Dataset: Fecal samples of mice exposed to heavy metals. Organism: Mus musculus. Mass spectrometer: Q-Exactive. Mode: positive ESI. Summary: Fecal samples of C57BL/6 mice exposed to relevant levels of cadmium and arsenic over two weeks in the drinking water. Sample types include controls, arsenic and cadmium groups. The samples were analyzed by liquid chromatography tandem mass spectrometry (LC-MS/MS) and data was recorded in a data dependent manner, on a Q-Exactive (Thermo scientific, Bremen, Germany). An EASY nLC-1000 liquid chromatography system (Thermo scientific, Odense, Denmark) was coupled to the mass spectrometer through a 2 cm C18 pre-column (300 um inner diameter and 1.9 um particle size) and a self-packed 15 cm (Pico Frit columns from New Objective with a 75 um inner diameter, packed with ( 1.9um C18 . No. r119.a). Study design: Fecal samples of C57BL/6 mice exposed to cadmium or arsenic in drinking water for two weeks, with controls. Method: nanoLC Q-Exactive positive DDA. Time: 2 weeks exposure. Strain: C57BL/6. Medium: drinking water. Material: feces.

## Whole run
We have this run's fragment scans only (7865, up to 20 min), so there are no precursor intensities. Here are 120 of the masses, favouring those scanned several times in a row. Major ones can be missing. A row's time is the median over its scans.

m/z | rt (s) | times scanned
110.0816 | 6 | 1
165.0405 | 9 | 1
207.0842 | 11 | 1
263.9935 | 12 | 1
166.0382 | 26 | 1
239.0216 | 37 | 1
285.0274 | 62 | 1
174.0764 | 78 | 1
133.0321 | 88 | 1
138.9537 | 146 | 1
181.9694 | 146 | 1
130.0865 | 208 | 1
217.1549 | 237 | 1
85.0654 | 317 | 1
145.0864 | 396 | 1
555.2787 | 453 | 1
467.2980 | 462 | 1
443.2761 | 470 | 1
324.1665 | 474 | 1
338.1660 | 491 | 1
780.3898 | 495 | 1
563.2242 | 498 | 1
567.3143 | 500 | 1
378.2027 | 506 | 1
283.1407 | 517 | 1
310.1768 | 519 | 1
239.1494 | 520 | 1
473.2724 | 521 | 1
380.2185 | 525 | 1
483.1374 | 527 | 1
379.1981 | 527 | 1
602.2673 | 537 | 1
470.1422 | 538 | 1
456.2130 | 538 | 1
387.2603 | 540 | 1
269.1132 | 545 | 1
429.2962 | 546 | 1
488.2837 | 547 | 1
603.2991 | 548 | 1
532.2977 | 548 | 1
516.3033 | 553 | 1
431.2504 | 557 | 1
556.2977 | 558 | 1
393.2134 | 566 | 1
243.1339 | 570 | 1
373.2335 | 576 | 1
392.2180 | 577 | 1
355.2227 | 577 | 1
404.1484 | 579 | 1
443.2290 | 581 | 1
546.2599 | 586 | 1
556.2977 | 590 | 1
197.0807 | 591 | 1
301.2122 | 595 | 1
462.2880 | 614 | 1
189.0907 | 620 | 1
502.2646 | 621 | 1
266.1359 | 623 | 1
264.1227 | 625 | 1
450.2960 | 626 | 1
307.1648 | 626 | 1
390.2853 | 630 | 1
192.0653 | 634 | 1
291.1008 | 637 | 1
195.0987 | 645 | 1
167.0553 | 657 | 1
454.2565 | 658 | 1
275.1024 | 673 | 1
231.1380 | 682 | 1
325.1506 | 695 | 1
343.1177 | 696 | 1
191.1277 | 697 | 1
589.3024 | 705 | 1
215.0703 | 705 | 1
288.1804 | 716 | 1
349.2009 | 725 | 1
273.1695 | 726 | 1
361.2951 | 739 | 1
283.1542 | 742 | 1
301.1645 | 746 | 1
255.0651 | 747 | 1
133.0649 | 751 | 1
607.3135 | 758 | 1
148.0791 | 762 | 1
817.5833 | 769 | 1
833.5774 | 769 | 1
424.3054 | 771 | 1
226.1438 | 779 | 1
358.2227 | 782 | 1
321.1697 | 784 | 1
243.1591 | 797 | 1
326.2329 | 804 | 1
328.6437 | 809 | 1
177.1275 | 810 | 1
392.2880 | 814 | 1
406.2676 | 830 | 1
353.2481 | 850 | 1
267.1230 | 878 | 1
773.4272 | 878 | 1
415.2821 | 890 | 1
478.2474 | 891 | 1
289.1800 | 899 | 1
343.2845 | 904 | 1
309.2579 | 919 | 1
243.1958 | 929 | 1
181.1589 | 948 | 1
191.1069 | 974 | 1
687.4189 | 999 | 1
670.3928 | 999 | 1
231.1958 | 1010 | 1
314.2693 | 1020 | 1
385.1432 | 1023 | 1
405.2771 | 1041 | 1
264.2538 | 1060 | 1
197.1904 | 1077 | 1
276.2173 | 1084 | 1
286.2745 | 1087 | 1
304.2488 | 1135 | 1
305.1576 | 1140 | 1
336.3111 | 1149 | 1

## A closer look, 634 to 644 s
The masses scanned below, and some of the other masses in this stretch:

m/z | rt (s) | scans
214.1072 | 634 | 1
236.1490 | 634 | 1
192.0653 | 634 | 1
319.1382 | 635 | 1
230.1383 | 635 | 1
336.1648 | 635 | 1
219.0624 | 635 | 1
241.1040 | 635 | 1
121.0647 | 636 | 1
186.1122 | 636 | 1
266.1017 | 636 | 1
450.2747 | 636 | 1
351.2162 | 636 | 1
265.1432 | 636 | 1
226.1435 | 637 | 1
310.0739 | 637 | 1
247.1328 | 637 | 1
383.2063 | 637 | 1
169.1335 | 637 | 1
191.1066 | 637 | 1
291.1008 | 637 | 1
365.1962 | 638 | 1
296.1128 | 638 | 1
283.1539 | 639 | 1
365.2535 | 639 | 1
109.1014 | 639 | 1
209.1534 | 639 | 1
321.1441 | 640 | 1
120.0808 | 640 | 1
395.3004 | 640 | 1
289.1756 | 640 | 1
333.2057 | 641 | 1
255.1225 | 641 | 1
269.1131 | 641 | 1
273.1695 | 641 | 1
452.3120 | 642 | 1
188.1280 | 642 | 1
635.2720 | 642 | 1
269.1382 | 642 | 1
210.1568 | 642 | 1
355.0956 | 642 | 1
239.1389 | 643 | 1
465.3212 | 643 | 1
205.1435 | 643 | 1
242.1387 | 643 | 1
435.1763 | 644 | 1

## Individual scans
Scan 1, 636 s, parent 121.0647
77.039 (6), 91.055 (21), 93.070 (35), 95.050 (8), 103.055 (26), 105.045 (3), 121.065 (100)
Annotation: Ion formula C8H9O+; adduct and structure open. Possibly formed in the source. (p = 1.00).
Peaks: 121.065 = C8H9O+ (precursor); 103.055 = C8H7+ loss of H2O; 95.050 = C6H7O+ loss of C2H2; 93.070 = C7H9+ loss of CO; 91.055 = C7H7+ loss of CH2O; 77.039 = C6H5+ loss of C2H4O

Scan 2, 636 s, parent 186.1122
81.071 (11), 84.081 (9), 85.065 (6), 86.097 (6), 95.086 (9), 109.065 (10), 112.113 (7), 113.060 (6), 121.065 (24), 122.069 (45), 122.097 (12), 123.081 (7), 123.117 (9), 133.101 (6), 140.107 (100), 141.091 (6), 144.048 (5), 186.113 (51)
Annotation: Ion formula C9H16NO3+; adduct and structure open. (p = 0.99).
Peaks: 186.113 = C9H16NO3+ (precursor); 141.091 = C8H13O2+ loss of CH3NO; 140.107 = C8H14NO+ loss of CH2O2; 123.081 = C8H11O+ loss of CH5NO2; 122.097 = C8H12N+ loss of CH2O2 + H2O; 121.065 = C8H9O+; 113.060 = C6H9O2+ loss of C3H7NO; 112.113 = C7H14N+ loss of C2H2O3; 109.065 = C7H9O+ loss of C2H7NO2; 95.086 = C7H11+ loss of C2H5NO3; 86.097 = C5H12N+; 85.065 = C5H9O+; 84.081 = C5H10N+; 81.071 = C6H9+

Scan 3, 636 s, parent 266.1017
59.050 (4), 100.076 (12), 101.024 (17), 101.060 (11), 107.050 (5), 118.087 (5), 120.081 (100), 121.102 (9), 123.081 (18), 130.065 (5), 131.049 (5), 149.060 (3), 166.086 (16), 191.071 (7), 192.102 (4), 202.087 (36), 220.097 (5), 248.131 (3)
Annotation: Tentatively N-succinyl-phenylalanine, O=C(O)CCC(=O)NC(Cc1ccccc1)C(=O)O (C13H15NO5, [M+H]+). (p = 0.61).
Chance of each structure for C13H15NO5 [M+H]+: N-succinyl-phenylalanine, O=C(O)CCC(=O)NC(Cc1ccccc1)C(=O)O 61%; not listed 39%
Peaks: 220.097 = C12H14NO3+ loss of CH2O2; 202.087 = C12H12NO2+ loss of CH2O2 + H2O; 191.071 = C11H11O3+ loss of C2H5NO2; 166.086 = C9H12NO2+; 131.049 = C9H7O+; 130.065 = C9H8N+; 123.081 = C8H11O+; 121.102 = C9H13+; 120.081 = C8H10N+; 118.087 = C5H12NO2+; 107.050 = C7H7O+; 101.060 = C5H9O2+; 101.024 = C4H5O3+; 100.076 = C5H10NO+; 59.050 = C3H7O+

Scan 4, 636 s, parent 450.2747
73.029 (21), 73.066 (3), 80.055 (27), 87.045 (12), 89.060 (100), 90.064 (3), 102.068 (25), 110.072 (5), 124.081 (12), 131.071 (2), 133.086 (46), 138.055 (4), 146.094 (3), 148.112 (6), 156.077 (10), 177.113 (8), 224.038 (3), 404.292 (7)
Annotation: Low-mass fragments fit 156.077 C6H10N3O2+, 148.112 C10H14N+, 89.060 C4H9O2+, 87.045 C4H7O2+, 73.029 C3H5O2+. Commonly read as 89.060 (polyethylene glycol unit), though other structures fit. No confident formula. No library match.

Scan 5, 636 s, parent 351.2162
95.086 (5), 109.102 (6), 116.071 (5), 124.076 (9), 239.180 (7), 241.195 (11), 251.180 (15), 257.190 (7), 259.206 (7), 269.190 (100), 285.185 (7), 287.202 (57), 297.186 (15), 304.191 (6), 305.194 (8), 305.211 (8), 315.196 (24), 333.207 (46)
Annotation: Ion formula C20H31O5+; adduct and structure open. (p = 1.00). Class: Prenol lipids.
Peaks: 333.207 = C20H29O4+ loss of H2O; 315.196 = C20H27O3+ loss of 2 H2O; 305.211 = C19H29O3+ loss of CH2O2; 297.186 = C20H25O2+ loss of 3 H2O; 287.202 = C19H27O2+ loss of CH2O2 + H2O; 285.185 = C19H25O2+; 269.190 = C19H25O+; 259.206 = C18H27O+ loss of C2H4O4; 257.190 = C18H25O+ loss of C2H6O4; 251.180 = C19H23+; 241.195 = C18H25+; 239.180 = C18H23+; 109.102 = C8H13+; 95.086 = C7H11+

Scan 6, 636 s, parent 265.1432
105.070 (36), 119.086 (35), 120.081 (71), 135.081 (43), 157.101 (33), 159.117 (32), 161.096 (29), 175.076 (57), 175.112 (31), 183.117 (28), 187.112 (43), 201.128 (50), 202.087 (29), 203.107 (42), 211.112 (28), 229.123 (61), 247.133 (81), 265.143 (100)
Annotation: Losses from the precursor: H2O to 247.133, 2 H2O to 229.123, CH2O2 + H2O to 201.128, C6H10O4 to 119.086. Low-mass fragments fit 159.117 C12H15+, 157.101 C12H13+, 120.081 C8H10N+, 119.086 C9H11+, 105.070 C8H9+. Commonly read as 120.081 (phenylalanine immonium), though other structures fit. No confident formula. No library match.

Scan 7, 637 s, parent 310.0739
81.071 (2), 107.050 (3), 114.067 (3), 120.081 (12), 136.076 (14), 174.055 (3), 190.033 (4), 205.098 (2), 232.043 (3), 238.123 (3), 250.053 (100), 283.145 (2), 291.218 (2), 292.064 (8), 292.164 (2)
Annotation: Losses from the precursor: C2H4O2 to 250.053. Low-mass fragments fit 120.081 C8H10N+. Candidate ion formulas, none certain: C14H16NO5S+, score 0.39. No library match.

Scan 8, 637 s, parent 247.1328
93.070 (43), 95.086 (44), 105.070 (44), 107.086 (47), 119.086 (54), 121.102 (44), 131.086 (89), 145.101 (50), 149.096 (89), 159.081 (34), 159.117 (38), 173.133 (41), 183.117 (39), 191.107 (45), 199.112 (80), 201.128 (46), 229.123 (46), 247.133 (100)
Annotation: Ion formula C15H19O3+; adduct and structure open. (p = 1.00).
Peaks: 247.133 = C15H19O3+ (precursor); 229.123 = C15H17O2+ loss of H2O; 201.128 = C14H17O+ loss of CH2O2; 199.112 = C14H15O+ loss of CH4O2; 191.107 = C12H15O2+ loss of C3H4O; 183.117 = C14H15+ loss of CH2O2 + H2O; 173.133 = C13H17+ loss of C2H2O3; 159.117 = C12H15+ loss of C3H4O3; 159.081 = C11H11O+ loss of C4H8O2; 149.096 = C10H13O+ loss of C5H6O2; 145.101 = C11H13+; 131.086 = C10H11+; 121.102 = C9H13+; 119.086 = C9H11+; 107.086 = C8H11+; 105.070 = C8H9+; 95.086 = C7H11+; 93.070 = C7H9+

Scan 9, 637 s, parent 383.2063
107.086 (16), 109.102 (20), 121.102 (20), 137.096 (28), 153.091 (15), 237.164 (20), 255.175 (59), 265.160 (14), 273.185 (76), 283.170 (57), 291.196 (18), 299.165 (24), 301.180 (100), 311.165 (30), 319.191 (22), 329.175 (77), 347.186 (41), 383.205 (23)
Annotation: Ion formula C20H31O7+; adduct and structure open. (p = 0.94).
Peaks: 383.205 = C20H31O7+ (precursor); 347.186 = C20H27O5+ loss of 2 H2O; 329.175 = C20H25O4+ loss of 3 H2O; 319.191 = C19H27O4+ loss of CH2O2 + H2O; 311.165 = C20H23O3+; 301.180 = C19H25O3+; 299.165 = C19H23O3+; 291.196 = C18H27O3+ loss of C2H4O4; 283.170 = C19H23O2+; 273.185 = C18H25O2+; 265.160 = C19H21O+; 255.175 = C18H23O+; 237.164 = C18H21+; 153.091 = C9H13O2+; 137.096 = C9H13O+; 121.102 = C9H13+; 109.102 = C8H13+; 107.086 = C8H11+

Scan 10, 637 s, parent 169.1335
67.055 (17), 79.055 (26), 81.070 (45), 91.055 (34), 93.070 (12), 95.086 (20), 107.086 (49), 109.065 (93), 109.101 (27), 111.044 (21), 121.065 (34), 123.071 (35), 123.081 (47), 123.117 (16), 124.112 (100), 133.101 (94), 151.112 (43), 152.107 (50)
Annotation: Ion C9H17N2O+, likely [M+H]+ of C9H16N2O; structure open. (p = 0.77).
Peaks: 152.107 = C9H14NO+ loss of NH3; 124.112 = C8H14N+ loss of CH3NO; 123.081 = C8H11O+ loss of CH6N2; 109.101 = C8H13+ loss of CH4N2O; 109.065 = C7H9O+ loss of C2H8N2; 107.086 = C8H11+ loss of CH6N2O; 95.086 = C7H11+ loss of C2H6N2O; 93.070 = C7H9+ loss of C2H8N2O; 91.055 = C7H7+; 81.070 = C6H9+ loss of C3H8N2O; 79.055 = C6H7+ loss of C3H10N2O; 67.055 = C5H7+

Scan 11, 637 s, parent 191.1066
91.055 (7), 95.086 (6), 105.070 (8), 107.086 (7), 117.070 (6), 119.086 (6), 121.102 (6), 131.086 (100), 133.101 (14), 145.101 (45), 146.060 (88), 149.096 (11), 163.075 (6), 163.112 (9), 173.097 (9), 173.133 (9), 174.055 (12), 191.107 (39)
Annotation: Ion formula C12H15O2+; adduct and structure open. (p = 0.99).
Peaks: 191.107 = C12H15O2+ (precursor); 173.097 = C12H13O+ loss of H2O; 163.112 = C11H15O+ loss of CO; 163.075 = C10H11O2+ loss of C2H4; 149.096 = C10H13O+ loss of C2H2O; 145.101 = C11H13+ loss of CH2O2; 133.101 = C10H13+ loss of C2H2O2; 131.086 = C10H11+ loss of C2H4O2; 121.102 = C9H13+ loss of C3H2O2; 119.086 = C9H11+ loss of C3H4O2; 117.070 = C9H9+ loss of C3H6O2; 107.086 = C8H11+ loss of C4H4O2; 105.070 = C8H9+ loss of C4H6O2; 95.086 = C7H11+ loss of C5H4O2; 91.055 = C7H7+

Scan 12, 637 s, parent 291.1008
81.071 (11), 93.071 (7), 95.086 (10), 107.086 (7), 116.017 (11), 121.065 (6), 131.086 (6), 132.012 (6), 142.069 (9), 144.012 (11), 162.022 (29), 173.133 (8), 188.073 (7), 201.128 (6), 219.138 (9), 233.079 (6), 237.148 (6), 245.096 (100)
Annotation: Losses from the precursor: CH2O2 to 245.096. Candidate ion formulas, none certain: C11H19N2O5S+, score 0.70. The first would be C11H18N2O5S as [M+H]+. Assuming C11H19N2O5S+: peaks explained: 245.096 C10H17N2O3S+, 162.022 C5H8NO3S+, 144.012 C5H6NO2S+, 142.069 C7H12NS+, 132.012 C4H6NO2S+, 131.086 C10H11+, 121.065 C8H9O+, 116.017 C4H6NOS+, 107.086 C8H11+, 95.086 C7H11+, 93.071 C7H9+, 81.071 C6H9+. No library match.

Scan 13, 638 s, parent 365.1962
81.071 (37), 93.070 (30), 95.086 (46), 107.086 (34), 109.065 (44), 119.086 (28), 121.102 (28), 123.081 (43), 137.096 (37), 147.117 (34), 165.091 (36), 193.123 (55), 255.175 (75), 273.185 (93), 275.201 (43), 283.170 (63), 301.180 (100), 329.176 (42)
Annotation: Ion formula C20H29O6+; adduct and structure open. (p = 1.00).
Peaks: 329.176 = C20H25O4+ loss of 2 H2O; 301.180 = C19H25O3+ loss of CH2O2 + H2O; 283.170 = C19H23O2+; 275.201 = C18H27O2+ loss of C2H2O4; 273.185 = C18H25O2+ loss of C2H4O4; 255.175 = C18H23O+; 193.123 = C12H17O2+; 165.091 = C10H13O2+; 147.117 = C11H15+; 137.096 = C9H13O+; 123.081 = C8H11O+; 121.102 = C9H13+; 119.086 = C9H11+; 109.065 = C7H9O+; 107.086 = C8H11+; 95.086 = C7H11+; 93.070 = C7H9+; 81.071 = C6H9+

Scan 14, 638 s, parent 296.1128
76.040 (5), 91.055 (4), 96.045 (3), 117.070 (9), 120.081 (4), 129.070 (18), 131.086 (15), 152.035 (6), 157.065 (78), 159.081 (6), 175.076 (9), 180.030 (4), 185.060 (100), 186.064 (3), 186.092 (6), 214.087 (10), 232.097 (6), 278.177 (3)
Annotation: Ion C14H18NO6+, likely [M+H]+ of C14H17NO6; structure open. (p = 0.93). Class: Carboxylic acids and derivatives.
Peaks: 232.097 = C13H14NO3+ loss of CH2O2 + H2O; 214.087 = C13H12NO2+; 186.092 = C12H12NO+; 185.060 = C12H9O2+; 180.030 = C8H6NO4+; 175.076 = C11H11O2+; 159.081 = C11H11O+; 157.065 = C11H9O+; 152.035 = C7H6NO3+; 131.086 = C10H11+; 129.070 = C10H9+; 117.070 = C9H9+; 91.055 = C7H7+; 76.040 = C2H6NO2+

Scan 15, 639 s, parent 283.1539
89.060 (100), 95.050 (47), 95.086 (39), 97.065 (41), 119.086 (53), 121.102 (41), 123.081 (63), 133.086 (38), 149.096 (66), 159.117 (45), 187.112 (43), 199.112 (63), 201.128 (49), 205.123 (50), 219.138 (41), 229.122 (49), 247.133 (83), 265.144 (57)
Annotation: Losses from the precursor: H2O to 265.144, 2 H2O to 247.133, 3 H2O to 229.122, CH2O2 + H2O to 219.138. Low-mass fragments fit 159.117 C12H15+, 121.102 C9H13+, 119.086 C9H11+, 97.065 C6H9O+, 95.086 C7H11+, 95.050 C6H7O+, 89.060 C4H9O2+. Commonly read as 89.060 (polyethylene glycol unit), though other structures fit. No confident formula. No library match.

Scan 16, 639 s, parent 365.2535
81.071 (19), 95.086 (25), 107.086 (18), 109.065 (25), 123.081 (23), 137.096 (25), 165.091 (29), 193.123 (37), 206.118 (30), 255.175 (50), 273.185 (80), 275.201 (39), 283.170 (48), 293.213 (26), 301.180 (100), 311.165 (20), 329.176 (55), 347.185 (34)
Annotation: Low-mass fragments fit 109.065 C7H9O+, 107.086 C8H11+, 95.086 C7H11+, 81.071 C6H9+. No confident formula. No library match.

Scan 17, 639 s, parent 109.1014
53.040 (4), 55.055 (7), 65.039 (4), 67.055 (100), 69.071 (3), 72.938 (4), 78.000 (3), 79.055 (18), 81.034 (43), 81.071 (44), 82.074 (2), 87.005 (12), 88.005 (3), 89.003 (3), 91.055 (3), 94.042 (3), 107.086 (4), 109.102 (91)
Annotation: Ion formula C8H13+; adduct and structure open. (p = 1.00).
Peaks: 109.102 = C8H13+ (precursor); 81.071 = C6H9+ loss of C2H4; 79.055 = C6H7+ loss of C2H6; 67.055 = C5H7+ loss of C3H6; 65.039 = C5H5+ loss of C3H8; 55.055 = C4H7+ loss of C4H6; 53.040 = C4H5+ loss of C4H8

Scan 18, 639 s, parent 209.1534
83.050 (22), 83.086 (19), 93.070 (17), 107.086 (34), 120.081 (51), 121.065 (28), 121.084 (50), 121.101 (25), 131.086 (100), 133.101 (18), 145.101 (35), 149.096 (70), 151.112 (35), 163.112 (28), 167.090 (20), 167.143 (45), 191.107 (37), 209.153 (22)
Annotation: Losses from the precursor: C2H2O to 167.143, C2H6O to 163.112. Low-mass fragments fit 133.101 C10H13+, 121.101 C9H13+, 107.086 C8H11+, 93.070 C7H9+, 83.086 C6H11+, 83.050 C5H7O+. No confident formula. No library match.

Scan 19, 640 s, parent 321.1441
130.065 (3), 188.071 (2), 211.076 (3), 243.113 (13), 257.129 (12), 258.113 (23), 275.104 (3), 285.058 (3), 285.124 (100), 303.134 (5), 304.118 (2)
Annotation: Ion C16H21N2O5+, likely [M+H]+ of C16H20N2O5; structure open. (p = 0.86).
Peaks: 303.134 = C16H19N2O4+ loss of H2O; 285.124 = C16H17N2O3+ loss of 2 H2O; 258.113 = C15H16NO3+ loss of CH5NO2; 257.129 = C15H17N2O2+ loss of CH2O2 + H2O; 243.113 = C14H15N2O2+ loss of C2H6O3

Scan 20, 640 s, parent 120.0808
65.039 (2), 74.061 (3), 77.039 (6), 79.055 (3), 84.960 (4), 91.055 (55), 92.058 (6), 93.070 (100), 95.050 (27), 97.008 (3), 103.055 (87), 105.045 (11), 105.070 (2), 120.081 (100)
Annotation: Ion formula C8H10N+; adduct and structure open. (p = 1.00).
Peaks: 120.081 = C8H10N+ (precursor); 103.055 = C8H7+ loss of NH3; 93.070 = C7H9+ loss of HCN; 91.055 = C7H7+ loss of CH3N; 77.039 = C6H5+ loss of C2H5N

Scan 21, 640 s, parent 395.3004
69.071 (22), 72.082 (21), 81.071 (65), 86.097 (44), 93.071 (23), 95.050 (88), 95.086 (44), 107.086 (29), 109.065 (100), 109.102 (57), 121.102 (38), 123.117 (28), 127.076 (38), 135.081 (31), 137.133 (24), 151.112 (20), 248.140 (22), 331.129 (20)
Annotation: Low-mass fragments fit 137.133 C10H17+, 123.117 C9H15+, 121.102 C9H13+, 109.102 C8H13+, 109.065 C7H9O+, 107.086 C8H11+, 95.086 C7H11+, 95.050 C6H7O+, 93.071 C7H9+, 86.097 C5H12N+, 81.071 C6H9+, 72.082 C4H10N+, 69.071 C5H9+. Commonly read as 86.097 (leucine or isoleucine immonium), though other structures fit. No confident formula. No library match.

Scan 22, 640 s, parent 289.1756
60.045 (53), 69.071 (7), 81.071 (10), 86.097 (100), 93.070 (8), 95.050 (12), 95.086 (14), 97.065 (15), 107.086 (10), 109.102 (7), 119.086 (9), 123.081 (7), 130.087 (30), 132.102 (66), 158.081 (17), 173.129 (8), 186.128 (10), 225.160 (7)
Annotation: Ion C13H25N2O5+, likely [M+H]+ of C13H24N2O5; structure open. (p = 0.82). Class: Carboxylic acids and derivatives.
Peaks: 225.160 = C12H21N2O2+ loss of CH2O2 + H2O; 173.129 = C8H17N2O2+; 158.081 = C7H12NO3+; 132.102 = C6H14NO2+; 130.087 = C6H12NO2+; 123.081 = C8H11O+; 119.086 = C9H11+; 109.102 = C8H13+; 107.086 = C8H11+; 97.065 = C6H9O+; 95.086 = C7H11+; 95.050 = C6H7O+; 93.070 = C7H9+; 86.097 = C5H12N+; 81.071 = C6H9+; 69.071 = C5H9+; 60.045 = C2H6NO+

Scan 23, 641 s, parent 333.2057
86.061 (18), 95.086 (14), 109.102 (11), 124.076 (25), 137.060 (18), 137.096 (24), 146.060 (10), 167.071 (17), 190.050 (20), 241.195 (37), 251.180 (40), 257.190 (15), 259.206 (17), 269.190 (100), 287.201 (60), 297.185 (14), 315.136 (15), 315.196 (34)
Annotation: Ion formula C20H29O4+; adduct and structure open. (p = 1.00).
Peaks: 315.196 = C20H27O3+ loss of H2O; 297.185 = C20H25O2+ loss of 2 H2O; 287.201 = C19H27O2+ loss of CH2O2; 269.190 = C19H25O+ loss of CH2O2 + H2O; 259.206 = C18H27O+ loss of C2H2O3; 257.190 = C18H25O+ loss of C2H4O3; 251.180 = C19H23+; 241.195 = C18H25+ loss of C2H4O4; 167.071 = C9H11O3+; 137.096 = C9H13O+; 137.060 = C8H9O2+; 109.102 = C8H13+; 95.086 = C7H11+

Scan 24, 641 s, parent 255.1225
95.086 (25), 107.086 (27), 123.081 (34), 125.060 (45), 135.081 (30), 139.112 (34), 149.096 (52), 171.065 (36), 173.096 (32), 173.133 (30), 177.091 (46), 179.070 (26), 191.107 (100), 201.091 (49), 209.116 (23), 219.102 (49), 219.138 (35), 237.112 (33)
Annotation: Ion C13H19O5+, likely [M+H]+ of C13H18O5; structure open. (p = 0.79).
Chance of each structure for C13H18O5 [M+H]+: CC12CCC3CCCC4CC(=O)OC(O1)C34OO2 12%; CC(=O)C(CC(=O)O)C1=C(O)CC(C)(C)CC1=O 3%; not listed 85%
Peaks: 237.112 = C13H17O4+ loss of H2O; 219.102 = C13H15O3+ loss of 2 H2O; 201.091 = C13H13O2+ loss of 3 H2O; 191.107 = C12H15O2+ loss of CH2O2 + H2O; 179.070 = C10H11O3+ loss of C3H8O2; 177.091 = C11H13O2+ loss of C2H6O3; 173.096 = C12H13O+; 171.065 = C8H11O4+ loss of C5H8O; 149.096 = C10H13O+; 139.112 = C9H15O+; 135.081 = C9H11O+; 125.060 = C7H9O2+; 123.081 = C8H11O+; 107.086 = C8H11+; 95.086 = C7H11+

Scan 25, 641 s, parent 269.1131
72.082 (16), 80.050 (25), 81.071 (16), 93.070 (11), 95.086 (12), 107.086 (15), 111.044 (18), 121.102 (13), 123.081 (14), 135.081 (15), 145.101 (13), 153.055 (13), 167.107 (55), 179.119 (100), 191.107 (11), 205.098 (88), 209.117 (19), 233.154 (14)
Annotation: Ion C12H17N2O5+, likely [M+H]+ of C12H16N2O5; structure open. (p = 0.82).
Chance of each structure for C12H16N2O5 [M+H]+: CC(C)C(NC(=O)Cn1cccc1C(=O)O)C(=O)O (in silico) 22%; not listed 78%
Peaks: 205.098 = C11H13N2O2+ loss of CH2O2 + H2O; 179.119 = C10H15N2O+ loss of C2H2O4; 167.107 = C10H15O2+; 153.055 = C8H9O3+; 145.101 = C11H13+; 135.081 = C9H11O+; 123.081 = C8H11O+; 121.102 = C9H13+; 111.044 = C6H7O2+; 107.086 = C8H11+; 95.086 = C7H11+; 93.070 = C7H9+; 81.071 = C6H9+; 80.050 = C5H6N+; 72.082 = C4H10N+

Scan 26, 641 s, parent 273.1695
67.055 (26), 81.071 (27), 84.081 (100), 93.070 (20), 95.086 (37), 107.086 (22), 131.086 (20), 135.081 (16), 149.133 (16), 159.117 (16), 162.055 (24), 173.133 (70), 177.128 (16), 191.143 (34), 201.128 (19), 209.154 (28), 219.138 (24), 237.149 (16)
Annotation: Losses from the precursor: 2 H2O to 237.149, 3 H2O to 219.138, CH2O2 + H2O to 209.154. Low-mass fragments fit 173.133 C13H17+, 149.133 C11H17+, 107.086 C8H11+, 95.086 C7H11+, 93.070 C7H9+, 84.081 C5H10N+, 81.071 C6H9+, 67.055 C5H7+. Commonly read as 84.081 (lysine or pipecolate immonium), though other structures fit. No confident formula. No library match.

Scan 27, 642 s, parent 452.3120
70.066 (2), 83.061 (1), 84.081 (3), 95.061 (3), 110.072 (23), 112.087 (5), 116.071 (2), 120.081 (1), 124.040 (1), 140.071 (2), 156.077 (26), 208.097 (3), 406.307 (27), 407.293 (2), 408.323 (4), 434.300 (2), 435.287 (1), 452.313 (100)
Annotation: Ion C24H42N3O5+, likely [M+H]+ of C24H41N3O5; structure open. (p = 0.91). Class: Carboxylic acids and derivatives.
Chance of each structure for C24H41N3O5 [M+H]+: O=C(O)CCCCCCCCCCCCCCCCC(=O)NC(Cc1cnc[nH]1)C(=O)O (in silico) 12%; O=C(CCCCCCCC1OC1CCCCCCCCO)NC(Cc1cnc[nH]1)C(=O)O (in silico) 4%; not listed 84%
Peaks: 452.313 = C24H42N3O5+ (precursor); 435.287 = C24H39N2O5+ loss of NH3; 408.323 = C23H42N3O3+ loss of CO2; 407.293 = C23H39N2O4+ loss of CH3NO; 406.307 = C23H40N3O3+ loss of CH2O2; 208.097 = C11H14NO3+; 156.077 = C6H10N3O2+; 140.071 = C7H10NO2+; 124.040 = C6H6NO2+; 116.071 = C5H10NO2+; 112.087 = C5H10N3+; 110.072 = C5H8N3+; 95.061 = C5H7N2+; 84.081 = C5H10N+; 83.061 = C4H7N2+; 70.066 = C4H8N+

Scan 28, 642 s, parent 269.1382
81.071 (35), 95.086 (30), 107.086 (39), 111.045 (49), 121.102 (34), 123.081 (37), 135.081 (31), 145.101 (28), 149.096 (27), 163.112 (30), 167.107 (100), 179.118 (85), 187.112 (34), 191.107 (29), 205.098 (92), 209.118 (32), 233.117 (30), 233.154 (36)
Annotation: Ion formula C14H21O5+; adduct and structure open. This scan alone may not settle the call. (p = 0.97).
Peaks: 233.117 = C14H17O3+ loss of 2 H2O; 209.118 = C12H17O3+ loss of C2H4O2; 191.107 = C12H15O2+ loss of C2H6O3; 187.112 = C13H15O+; 167.107 = C10H15O2+; 163.112 = C11H15O+; 149.096 = C10H13O+; 145.101 = C11H13+; 135.081 = C9H11O+; 123.081 = C8H11O+; 121.102 = C9H13+; 111.045 = C6H7O2+; 107.086 = C8H11+; 95.086 = C7H11+; 81.071 = C6H9+

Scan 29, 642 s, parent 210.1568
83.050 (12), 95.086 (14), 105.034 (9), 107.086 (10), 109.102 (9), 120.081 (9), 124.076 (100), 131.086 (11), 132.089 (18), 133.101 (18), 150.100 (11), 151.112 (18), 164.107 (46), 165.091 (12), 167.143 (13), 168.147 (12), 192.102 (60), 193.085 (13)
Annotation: Ion formula C13H21O2+; adduct and structure open. The selected precursor is its M+1 isotope peak.

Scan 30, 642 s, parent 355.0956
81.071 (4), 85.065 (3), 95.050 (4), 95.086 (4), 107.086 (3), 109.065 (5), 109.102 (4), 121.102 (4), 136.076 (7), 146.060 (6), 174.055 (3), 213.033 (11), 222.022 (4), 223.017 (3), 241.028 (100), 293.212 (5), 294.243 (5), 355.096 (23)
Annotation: Candidate ion formulas, none certain: C15H19N2O6S+, score 0.32; C18H16ClN4O2+, score 0.10. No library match.

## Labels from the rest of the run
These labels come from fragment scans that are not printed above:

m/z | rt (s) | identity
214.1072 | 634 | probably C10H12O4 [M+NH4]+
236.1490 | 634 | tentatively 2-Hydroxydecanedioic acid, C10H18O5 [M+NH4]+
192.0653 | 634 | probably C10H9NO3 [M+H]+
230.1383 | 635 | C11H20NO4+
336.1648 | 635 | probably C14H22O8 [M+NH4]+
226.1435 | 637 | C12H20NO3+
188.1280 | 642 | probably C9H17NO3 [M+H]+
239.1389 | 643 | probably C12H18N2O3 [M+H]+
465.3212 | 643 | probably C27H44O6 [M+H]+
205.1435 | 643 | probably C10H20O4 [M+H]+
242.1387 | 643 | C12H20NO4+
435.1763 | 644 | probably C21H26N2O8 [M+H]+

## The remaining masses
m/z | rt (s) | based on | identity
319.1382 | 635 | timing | probably [M+H]+ of the molecule that gives 336.1648 (C14H22O8)
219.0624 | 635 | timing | probably [M+Na]+ of the molecule that gives 214.1072 (C10H12O4)
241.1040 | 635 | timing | probably [M+Na]+ of the molecule that gives 236.1490 (tentatively 2-Hydroxydecanedioic acid)
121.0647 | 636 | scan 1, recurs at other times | C8H9O+ (perhaps background, or a peak's tail)
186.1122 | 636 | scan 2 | C9H16NO3+
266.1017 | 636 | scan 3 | tentatively N-succinyl-phenylalanine, C13H15NO5 [M+H]+
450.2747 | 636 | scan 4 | unassigned
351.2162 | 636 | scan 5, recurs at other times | C20H31O5+ (perhaps background, or a peak's tail)
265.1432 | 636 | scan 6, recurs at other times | unassigned (perhaps background, or a peak's tail)
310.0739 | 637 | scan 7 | unassigned
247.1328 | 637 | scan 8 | C15H19O3+
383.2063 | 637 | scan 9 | C20H31O7+
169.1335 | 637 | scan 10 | probably C9H16N2O [M+H]+
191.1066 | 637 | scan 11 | C12H15O2+
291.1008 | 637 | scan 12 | unassigned
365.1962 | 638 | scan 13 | C20H29O6+
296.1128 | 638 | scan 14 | probably C14H17NO6 [M+H]+
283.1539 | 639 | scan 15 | unassigned
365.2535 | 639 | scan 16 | unassigned
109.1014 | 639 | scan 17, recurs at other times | C8H13+ (perhaps background, or a peak's tail)
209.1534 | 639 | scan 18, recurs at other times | unassigned (perhaps background, or a peak's tail)
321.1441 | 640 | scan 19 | probably C16H20N2O5 [M+H]+
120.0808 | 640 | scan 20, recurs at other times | C8H10N+ (perhaps background, or a peak's tail)
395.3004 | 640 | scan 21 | unassigned
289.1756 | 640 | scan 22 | probably C13H24N2O5 [M+H]+
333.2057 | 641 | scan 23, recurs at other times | C20H29O4+ (perhaps background, or a peak's tail)
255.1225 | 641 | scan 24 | probably C13H18O5 [M+H]+
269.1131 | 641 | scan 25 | probably C12H16N2O5 [M+H]+
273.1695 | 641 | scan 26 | unassigned
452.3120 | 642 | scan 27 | probably C24H41N3O5 [M+H]+
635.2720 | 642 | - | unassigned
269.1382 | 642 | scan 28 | probably C14H21O5+
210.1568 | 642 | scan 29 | perhaps an isotope peak of C13H21O2+
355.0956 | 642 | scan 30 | unassigned

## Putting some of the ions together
- At 634 s, 2 masses probably come from one molecule, C10H12O4: 214.1072 [M+NH4]+ and 219.0624 [M+Na]+.
- At 634 s, 2 masses probably come from one molecule, tentatively 2-Hydroxydecanedioic acid (C10H18O5): 236.1490 [M+NH4]+ and 241.1040 [M+Na]+.
- At 635 s, 2 masses probably come from one molecule, C14H22O8: 336.1648 [M+NH4]+ and 319.1382 [M+H]+.